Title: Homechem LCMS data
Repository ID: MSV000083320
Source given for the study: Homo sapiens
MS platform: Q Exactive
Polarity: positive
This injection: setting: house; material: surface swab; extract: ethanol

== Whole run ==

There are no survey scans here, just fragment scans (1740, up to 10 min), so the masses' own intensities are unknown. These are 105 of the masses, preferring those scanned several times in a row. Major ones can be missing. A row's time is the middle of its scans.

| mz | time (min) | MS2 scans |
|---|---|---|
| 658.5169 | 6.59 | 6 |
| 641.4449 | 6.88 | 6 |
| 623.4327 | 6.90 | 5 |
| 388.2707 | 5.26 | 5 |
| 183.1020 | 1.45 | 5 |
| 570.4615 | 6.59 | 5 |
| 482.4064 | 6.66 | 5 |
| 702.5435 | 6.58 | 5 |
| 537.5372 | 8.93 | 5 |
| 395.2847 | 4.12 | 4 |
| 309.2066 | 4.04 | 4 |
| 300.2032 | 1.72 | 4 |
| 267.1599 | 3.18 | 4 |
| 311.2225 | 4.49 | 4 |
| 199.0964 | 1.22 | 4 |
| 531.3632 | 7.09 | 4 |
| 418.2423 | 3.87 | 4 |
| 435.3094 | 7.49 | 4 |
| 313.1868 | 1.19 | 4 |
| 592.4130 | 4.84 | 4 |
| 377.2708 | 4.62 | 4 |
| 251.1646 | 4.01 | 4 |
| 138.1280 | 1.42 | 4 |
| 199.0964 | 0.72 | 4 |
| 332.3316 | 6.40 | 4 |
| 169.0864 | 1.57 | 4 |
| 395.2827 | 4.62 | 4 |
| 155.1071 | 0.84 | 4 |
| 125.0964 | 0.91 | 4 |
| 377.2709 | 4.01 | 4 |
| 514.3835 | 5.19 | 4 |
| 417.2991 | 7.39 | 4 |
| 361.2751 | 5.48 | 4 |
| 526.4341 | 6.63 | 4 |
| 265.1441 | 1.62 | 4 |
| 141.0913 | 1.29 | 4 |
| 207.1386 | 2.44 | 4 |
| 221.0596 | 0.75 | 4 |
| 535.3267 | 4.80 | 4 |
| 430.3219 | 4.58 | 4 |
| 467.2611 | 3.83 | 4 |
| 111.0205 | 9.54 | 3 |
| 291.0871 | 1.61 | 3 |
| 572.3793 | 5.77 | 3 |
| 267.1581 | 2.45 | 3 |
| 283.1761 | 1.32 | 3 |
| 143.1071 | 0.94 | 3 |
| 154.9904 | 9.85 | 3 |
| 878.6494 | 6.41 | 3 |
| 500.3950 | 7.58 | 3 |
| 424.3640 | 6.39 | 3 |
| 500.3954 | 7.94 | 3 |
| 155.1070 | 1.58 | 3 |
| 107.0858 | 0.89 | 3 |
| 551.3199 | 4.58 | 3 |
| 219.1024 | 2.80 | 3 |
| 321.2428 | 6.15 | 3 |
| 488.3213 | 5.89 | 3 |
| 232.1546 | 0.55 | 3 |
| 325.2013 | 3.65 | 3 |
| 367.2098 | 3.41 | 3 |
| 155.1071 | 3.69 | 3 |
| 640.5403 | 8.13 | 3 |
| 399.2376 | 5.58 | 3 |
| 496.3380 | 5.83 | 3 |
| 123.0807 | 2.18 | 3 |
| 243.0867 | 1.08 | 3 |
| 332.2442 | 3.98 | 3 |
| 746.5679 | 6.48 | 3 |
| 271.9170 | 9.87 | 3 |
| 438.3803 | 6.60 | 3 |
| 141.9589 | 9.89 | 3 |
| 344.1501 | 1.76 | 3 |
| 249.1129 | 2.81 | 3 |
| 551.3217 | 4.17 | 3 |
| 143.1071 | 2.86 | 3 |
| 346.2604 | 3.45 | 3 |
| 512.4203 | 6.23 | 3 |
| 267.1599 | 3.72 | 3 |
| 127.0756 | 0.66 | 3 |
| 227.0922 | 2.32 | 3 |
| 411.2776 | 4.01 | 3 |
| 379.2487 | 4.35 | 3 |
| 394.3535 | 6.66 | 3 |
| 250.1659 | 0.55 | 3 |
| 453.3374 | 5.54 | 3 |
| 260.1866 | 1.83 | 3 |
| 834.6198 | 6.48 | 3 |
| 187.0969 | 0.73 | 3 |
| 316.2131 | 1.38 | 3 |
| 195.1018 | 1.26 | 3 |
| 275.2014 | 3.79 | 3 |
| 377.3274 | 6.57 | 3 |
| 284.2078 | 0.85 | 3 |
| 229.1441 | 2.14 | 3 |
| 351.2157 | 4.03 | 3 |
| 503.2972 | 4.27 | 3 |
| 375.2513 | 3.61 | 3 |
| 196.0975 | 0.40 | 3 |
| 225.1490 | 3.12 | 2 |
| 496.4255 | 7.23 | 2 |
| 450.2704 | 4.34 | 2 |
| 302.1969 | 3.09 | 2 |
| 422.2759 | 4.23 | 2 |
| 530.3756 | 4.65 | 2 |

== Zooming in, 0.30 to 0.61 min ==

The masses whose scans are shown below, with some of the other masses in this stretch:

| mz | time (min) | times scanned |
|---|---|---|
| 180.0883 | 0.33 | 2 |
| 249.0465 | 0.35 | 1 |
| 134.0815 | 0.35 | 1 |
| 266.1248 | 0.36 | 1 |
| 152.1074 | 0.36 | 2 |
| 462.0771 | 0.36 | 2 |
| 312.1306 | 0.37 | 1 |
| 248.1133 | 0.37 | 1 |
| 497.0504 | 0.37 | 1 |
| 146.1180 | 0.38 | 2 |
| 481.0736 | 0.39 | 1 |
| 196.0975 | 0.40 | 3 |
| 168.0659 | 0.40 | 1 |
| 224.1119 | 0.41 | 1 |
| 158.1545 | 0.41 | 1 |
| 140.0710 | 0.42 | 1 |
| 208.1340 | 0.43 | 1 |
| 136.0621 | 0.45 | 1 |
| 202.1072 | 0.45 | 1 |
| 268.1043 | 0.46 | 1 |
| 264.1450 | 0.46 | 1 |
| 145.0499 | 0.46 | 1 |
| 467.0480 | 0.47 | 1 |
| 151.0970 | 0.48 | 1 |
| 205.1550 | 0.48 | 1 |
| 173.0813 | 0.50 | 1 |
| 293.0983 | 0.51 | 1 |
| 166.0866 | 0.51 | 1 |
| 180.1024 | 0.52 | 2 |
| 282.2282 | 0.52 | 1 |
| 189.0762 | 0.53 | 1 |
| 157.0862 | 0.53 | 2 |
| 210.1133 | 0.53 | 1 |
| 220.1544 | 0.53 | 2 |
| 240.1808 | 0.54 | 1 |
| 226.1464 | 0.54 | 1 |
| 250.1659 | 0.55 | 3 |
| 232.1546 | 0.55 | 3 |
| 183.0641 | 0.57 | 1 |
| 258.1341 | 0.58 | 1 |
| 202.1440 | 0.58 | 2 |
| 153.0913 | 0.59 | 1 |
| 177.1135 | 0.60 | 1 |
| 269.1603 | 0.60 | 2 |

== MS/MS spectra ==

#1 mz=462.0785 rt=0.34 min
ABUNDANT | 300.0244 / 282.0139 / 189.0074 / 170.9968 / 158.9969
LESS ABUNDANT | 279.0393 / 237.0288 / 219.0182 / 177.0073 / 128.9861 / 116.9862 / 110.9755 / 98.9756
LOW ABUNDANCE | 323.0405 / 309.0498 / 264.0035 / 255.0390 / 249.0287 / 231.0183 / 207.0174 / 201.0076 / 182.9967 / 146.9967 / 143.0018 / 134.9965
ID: Mass differences fit C6H10O5 to 300.0244, C6H12O6 to 282.0139. No confident formula. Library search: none.

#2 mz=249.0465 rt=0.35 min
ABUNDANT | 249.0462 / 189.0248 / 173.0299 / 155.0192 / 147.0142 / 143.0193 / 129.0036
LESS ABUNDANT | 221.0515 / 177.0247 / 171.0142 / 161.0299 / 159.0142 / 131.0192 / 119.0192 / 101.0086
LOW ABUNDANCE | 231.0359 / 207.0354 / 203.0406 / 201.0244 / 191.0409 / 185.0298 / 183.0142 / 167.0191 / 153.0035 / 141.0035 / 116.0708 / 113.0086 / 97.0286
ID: Mass differences fit C2H4O2 to 189.0248. No confident formula. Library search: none.

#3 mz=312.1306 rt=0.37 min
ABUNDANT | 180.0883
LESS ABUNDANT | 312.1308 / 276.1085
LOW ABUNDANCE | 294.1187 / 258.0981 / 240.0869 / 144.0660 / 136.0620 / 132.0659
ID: Ion formula probably C12H18N5O5+.
Peak assignments: 312.1308: precursor; 276.1085: C12H14N5O3+; 258.0981: C12H12N5O2+; 180.0883: C7H10N5O+; 136.0620: C5H6N5+

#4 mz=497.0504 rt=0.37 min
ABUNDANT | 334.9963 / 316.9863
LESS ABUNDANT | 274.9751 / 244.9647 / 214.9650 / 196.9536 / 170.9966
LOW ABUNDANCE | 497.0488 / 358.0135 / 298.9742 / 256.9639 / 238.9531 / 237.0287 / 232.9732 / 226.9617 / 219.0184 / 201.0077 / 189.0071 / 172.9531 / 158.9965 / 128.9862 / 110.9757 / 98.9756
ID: Mass differences fit C6H10O5 to 334.9963, C6H12O6 to 316.9863. No confident formula. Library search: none.

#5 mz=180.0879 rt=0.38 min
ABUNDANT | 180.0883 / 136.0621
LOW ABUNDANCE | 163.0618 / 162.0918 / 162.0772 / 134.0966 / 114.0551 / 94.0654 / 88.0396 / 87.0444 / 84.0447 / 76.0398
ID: Ion formula probably C7H10N5O+.
Candidates for C7H9N5O [M+H]+, with the chance of each: 2-(6-aminopurin-9-yl)ethanol, Nc1ncnc2c1ncn2CCO: 29%; 2-(6-imino-7H-purin-1-yl)ethanol, N=c1c2[nH]cnc2ncn1CCO: 11%; something else: 60%
Peak assignments: 180.0883: precursor; 162.0772: C7H8N5+; 136.0621: C5H6N5+

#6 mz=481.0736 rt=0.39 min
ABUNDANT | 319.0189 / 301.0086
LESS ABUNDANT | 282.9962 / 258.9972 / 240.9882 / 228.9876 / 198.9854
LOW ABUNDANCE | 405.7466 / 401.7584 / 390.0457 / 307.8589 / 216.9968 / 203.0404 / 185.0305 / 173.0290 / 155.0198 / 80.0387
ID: Mass differences fit C6H10O5 to 319.0189, C6H12O6 to 301.0086. No confident formula. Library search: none.

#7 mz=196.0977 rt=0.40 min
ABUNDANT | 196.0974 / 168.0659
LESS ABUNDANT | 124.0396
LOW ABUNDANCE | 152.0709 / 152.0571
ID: Likely formula C10H14NO3 ([M]+, ion C10H14NO3+).
Candidates for C10H14NO3 [M]+, with the chance of each: CCOC(=O)c1ccc[n+](CCO)c1 (in silico): 17%; CCOC(=O)c1cc[n+](CCO)cc1 (in silico): 4%; something else: 79%
Peak assignments: 196.0974: precursor; 168.0659: C8H10NO3+; 124.0396: C6H6NO2+

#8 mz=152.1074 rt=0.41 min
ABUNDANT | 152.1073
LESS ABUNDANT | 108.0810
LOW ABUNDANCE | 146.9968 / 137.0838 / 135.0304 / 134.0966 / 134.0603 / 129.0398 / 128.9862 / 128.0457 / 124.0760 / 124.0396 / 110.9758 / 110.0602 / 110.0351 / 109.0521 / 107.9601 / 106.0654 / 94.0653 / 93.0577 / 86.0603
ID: Likely formula C9H13NO ([M+H]+, ion C9H14NO+).
Peak assignments: 152.1073: precursor; 134.0966: C9H12N+; 124.0760: C7H10NO+; 108.0810: C7H10N+; 106.0654: C7H8N+; 86.0603: C4H8NO+

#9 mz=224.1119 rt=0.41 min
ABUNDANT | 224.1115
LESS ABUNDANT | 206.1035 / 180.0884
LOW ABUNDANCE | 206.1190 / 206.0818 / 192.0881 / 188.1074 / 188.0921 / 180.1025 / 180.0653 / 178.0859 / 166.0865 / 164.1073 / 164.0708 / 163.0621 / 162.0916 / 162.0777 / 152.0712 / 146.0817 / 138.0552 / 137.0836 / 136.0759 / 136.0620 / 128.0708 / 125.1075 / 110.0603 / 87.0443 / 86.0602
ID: Low-mass fragments fit 146.0817 C6H12NO3+, 87.0443 C4H7O2+, 86.0602 C4H8NO+. No confident formula. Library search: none.

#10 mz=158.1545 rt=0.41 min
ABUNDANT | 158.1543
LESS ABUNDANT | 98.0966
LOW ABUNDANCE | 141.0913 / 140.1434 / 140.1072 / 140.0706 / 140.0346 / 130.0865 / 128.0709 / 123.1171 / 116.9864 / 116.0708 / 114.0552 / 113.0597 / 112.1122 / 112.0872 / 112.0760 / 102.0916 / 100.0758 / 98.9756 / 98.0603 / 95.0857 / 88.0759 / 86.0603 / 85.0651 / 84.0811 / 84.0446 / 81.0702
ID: Ion formula probably C9H20NO+.
Peak assignments: 158.1543: precursor; 140.1434: C9H18N+; 123.1171: C9H15+; 112.1122: C7H14N+; 102.0916: C5H12NO+; 100.0758: C5H10NO+; 98.0966: C6H12N+; 95.0857: C7H11+; 88.0759: C4H10NO+; 86.0603: C4H8NO+; 85.0651: C5H9O+; 84.0811: C5H10N+; 81.0702: C6H9+

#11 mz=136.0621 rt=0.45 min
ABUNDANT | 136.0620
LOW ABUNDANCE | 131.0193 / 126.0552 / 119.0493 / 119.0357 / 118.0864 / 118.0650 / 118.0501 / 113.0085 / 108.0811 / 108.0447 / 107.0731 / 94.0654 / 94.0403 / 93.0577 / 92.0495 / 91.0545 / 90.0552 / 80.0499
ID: The ion is C5H6N5+.

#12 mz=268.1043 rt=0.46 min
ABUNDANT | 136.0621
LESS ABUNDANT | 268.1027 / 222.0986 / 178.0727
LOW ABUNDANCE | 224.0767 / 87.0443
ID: Tentatively Adenosine, Nc1ncnc2c1ncn2C1OC(CO)C(O)C1O (C10H13N5O4, [M+H]+). Class: Imidazopyrimidines.
Candidates for C10H13N5O4 [M+H]+, with the chance of each: Adenosine, Nc1ncnc2c1ncn2C1OC(CO)C(O)C1O: 68%; something else: 32%
Peak assignments: 268.1027: precursor; 222.0986: C9H12N5O2+; 178.0727: C7H8N5O+; 136.0621: C5H6N5+

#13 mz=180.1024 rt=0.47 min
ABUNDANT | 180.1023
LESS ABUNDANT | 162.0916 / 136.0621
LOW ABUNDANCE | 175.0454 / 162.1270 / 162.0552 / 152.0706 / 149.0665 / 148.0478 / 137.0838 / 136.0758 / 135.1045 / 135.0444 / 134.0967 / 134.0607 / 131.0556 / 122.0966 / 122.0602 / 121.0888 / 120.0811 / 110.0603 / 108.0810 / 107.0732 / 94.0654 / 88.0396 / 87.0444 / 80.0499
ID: Likely formula C10H13NO2 ([M+H]+, ion C10H14NO2+).
Candidates for C10H13NO2 [M+H]+, with the chance of each: Maltoxazine, O=C1CCC2=C1N1CCCC1OC2: 6%; CC(O)=C1CC(=O)C2=C1CCCN2: 4%; something else: 90%
Peak assignments: 180.1023: precursor; 162.0916: C10H12NO+; 152.0706: C8H10NO2+; 137.0838: C8H11NO+•; 136.0758: C8H10NO+; 135.0444: C8H7O2+; 134.0967: C9H12N+; 134.0607: C8H8NO+; 122.0966: C8H12N+; 122.0602: C7H8NO+; 120.0811: C8H10N+; 110.0603: C6H8NO+; 108.0810: C7H10N+; 94.0654: C6H8N+; 88.0396: C3H6NO2+; 87.0444: C4H7O2+; 80.0499: C5H6N+

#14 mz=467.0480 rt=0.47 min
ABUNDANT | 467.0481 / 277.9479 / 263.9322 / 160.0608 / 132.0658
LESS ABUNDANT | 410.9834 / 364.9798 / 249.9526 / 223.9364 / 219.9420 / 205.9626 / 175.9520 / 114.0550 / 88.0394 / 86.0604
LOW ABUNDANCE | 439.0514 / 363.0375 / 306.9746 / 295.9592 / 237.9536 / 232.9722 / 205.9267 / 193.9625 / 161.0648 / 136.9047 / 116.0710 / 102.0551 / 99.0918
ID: Low-mass fragments fit 132.0658 C5H10NO3+, 114.0550 C5H8NO2+, 102.0551 C4H8NO2+, 88.0394 C3H6NO2+, 86.0604 C4H8NO+. No confident formula. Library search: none.

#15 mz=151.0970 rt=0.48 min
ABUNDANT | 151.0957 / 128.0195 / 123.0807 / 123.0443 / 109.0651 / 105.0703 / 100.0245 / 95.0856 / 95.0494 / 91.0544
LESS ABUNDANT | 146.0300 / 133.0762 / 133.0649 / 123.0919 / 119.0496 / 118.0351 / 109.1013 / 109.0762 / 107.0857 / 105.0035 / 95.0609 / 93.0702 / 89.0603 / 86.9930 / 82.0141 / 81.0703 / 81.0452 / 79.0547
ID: Ion formula probably C6H15O4+.

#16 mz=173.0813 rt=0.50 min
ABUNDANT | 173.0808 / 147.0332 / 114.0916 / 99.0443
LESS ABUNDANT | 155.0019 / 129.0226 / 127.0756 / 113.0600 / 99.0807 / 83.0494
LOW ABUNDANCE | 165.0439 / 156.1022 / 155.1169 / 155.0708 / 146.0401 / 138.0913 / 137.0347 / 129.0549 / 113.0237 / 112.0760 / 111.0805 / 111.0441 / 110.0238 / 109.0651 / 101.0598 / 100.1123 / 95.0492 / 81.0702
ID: The ion is C8H13O4+. This scan alone may not settle the call.
Peak assignments: 173.0808: precursor; 155.0708: C8H11O3+; 129.0549: C6H9O3+; 127.0756: C7H11O2+; 113.0600: C6H9O2+; 113.0237: C5H5O3+; 111.0805: C7H11O+; 111.0441: C6H7O2+; 109.0651: C7H9O+; 101.0598: C5H9O2+; 99.0807: C6H11O+; 99.0443: C5H7O2+; 95.0492: C6H7O+; 83.0494: C5H7O+; 81.0702: C6H9+

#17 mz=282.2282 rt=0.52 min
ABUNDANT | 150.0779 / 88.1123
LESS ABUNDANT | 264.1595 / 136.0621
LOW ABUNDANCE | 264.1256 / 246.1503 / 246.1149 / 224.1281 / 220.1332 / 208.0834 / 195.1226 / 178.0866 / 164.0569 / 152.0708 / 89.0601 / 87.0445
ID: Low-mass fragments fit 88.1123 C5H14N+. No confident formula. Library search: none.

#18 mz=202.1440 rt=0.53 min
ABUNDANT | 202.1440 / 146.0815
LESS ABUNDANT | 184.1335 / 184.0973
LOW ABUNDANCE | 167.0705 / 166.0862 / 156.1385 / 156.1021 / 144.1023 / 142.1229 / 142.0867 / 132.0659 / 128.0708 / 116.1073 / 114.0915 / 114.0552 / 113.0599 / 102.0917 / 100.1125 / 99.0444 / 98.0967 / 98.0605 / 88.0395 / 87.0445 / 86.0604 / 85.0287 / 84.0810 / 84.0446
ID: Likely formula C10H19NO3 ([M+H]+, ion C10H20NO3+).
Peak assignments: 202.1440: precursor; 184.1335: C10H18NO2+; 156.1385: C9H18NO+; 156.1021: C8H14NO2+; 146.0815: C6H12NO3+; 144.1023: C7H14NO2+; 142.1229: C8H16NO+; 142.0867: C7H12NO2+; 132.0659: C5H10NO3+; 128.0708: C6H10NO2+; 116.1073: C6H14NO+; 114.0915: C6H12NO+; 114.0552: C5H8NO2+; 113.0599: C6H9O2+; 102.0917: C5H12NO+; 100.1125: C6H14N+; 99.0444: C5H7O2+; 98.0967: C6H12N+; 98.0605: C5H8NO+; 88.0395: C3H6NO2+; 87.0445: C4H7O2+; 86.0604: C4H8NO+; 85.0287: C4H5O2+; 84.0810: C5H10N+; 84.0446: C4H6NO+

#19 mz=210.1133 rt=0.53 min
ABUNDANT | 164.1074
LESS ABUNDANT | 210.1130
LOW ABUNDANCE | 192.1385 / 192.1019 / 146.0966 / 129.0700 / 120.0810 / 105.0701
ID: Tentatively 2-(2-hydroxyethylamino)-3-phenylpropanoic acid, O=C(O)C(Cc1ccccc1)NCCO (C11H15NO3, [M+H]+).
Candidates for C11H15NO3 [M+H]+, with the chance of each: 2-(2-hydroxyethylamino)-3-phenylpropanoic acid, O=C(O)C(Cc1ccccc1)NCCO: 68%; something else: 32%
Peak assignments: 210.1130: precursor; 192.1019: C11H14NO2+; 164.1074: C10H14NO+; 146.0966: C10H12N+

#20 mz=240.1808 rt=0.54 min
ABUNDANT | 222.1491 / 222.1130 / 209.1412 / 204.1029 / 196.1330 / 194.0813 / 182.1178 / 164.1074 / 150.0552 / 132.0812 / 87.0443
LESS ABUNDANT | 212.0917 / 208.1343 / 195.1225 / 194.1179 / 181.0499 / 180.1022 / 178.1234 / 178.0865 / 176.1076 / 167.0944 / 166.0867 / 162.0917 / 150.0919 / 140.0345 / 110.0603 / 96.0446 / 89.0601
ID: The ion is C10H26NO5+. This scan alone may not settle the call.

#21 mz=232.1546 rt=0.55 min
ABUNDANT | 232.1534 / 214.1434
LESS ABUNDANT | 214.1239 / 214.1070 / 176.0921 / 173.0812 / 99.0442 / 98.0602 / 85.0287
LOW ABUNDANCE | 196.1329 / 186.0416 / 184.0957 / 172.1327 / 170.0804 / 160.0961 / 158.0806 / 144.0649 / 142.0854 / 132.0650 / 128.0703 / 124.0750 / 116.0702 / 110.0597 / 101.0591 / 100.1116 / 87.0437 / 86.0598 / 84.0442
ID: Mass differences fit H2O to 214.1434, C4H8 to 176.0921, C3H9N to 173.0812, C5H8O4 to 100.1116. Low-mass fragments fit 132.0650 C5H10NO3+, 116.0702 C5H10NO2+, 100.1116 C6H14N+, 87.0437 C4H7O2+, 86.0598 C4H8NO+, 85.0287 C4H5O2+, 84.0442 C4H6NO+. No confident formula. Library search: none.

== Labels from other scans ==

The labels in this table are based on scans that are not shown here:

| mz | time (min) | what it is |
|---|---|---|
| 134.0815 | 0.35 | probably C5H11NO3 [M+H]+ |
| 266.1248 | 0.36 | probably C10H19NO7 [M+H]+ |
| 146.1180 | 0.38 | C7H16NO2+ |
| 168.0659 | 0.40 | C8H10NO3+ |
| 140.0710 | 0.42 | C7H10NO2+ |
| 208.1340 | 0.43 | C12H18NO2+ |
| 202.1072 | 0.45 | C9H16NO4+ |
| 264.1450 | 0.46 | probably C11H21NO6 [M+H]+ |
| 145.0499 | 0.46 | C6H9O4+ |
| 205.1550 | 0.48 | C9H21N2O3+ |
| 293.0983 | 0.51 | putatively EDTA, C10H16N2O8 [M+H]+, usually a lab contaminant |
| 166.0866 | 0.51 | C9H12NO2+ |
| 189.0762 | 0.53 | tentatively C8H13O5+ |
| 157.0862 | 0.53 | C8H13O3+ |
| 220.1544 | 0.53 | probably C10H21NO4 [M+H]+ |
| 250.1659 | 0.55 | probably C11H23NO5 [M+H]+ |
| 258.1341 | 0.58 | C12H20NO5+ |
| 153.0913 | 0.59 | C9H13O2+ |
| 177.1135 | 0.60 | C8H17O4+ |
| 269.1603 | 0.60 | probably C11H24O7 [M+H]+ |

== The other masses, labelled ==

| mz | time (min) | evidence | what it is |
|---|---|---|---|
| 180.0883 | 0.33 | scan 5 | tentatively C7H10N5O+ |
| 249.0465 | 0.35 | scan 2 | not assigned |
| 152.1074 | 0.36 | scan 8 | probably C9H13NO [M+H]+ |
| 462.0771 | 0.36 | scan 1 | not assigned |
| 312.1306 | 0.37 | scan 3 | tentatively C12H18N5O5+ |
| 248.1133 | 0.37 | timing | probably [M+H-H2O]+ of the molecule that gives 266.1248 (C10H19NO7) |
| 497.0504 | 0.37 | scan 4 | not assigned |
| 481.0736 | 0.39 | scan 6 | not assigned |
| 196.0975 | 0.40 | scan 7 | probably C10H14NO3 [M]+ |
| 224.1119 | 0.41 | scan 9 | not assigned |
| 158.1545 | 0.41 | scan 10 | tentatively C9H20NO+ |
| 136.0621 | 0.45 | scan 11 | probably C5H6N5+ |
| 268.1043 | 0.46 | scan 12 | tentatively Adenosine, C10H13N5O4 [M+H]+ |
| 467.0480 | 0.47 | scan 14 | not assigned |
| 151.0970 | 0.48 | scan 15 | tentatively C6H15O4+ |
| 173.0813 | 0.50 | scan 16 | probably C8H13O4+ |
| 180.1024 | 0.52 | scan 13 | probably C10H13NO2 [M+H]+ |
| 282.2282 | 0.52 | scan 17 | not assigned |
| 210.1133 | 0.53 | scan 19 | tentatively 2-(2-hydroxyethylamino)-3-phenylpropanoic acid, C11H15NO3 [M+H]+ |
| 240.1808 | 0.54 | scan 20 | probably C10H26NO5+ |
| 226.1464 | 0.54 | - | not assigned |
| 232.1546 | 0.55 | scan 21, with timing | probably [M+H-H2O]+ of the molecule that gives 250.1659 (C11H23NO5) |
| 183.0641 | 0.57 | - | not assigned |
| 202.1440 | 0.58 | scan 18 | probably C10H19NO3 [M+H]+ |

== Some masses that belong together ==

- At 0.36 min, 2 masses probably come from one molecule, C10H19NO7: 266.1248 [M+H]+ and 248.1133 [M+H-H2O]+.
- At 0.55 min, 2 masses probably come from one molecule, C11H23NO5: 250.1659 [M+H]+ and 232.1546 [M+H-H2O]+.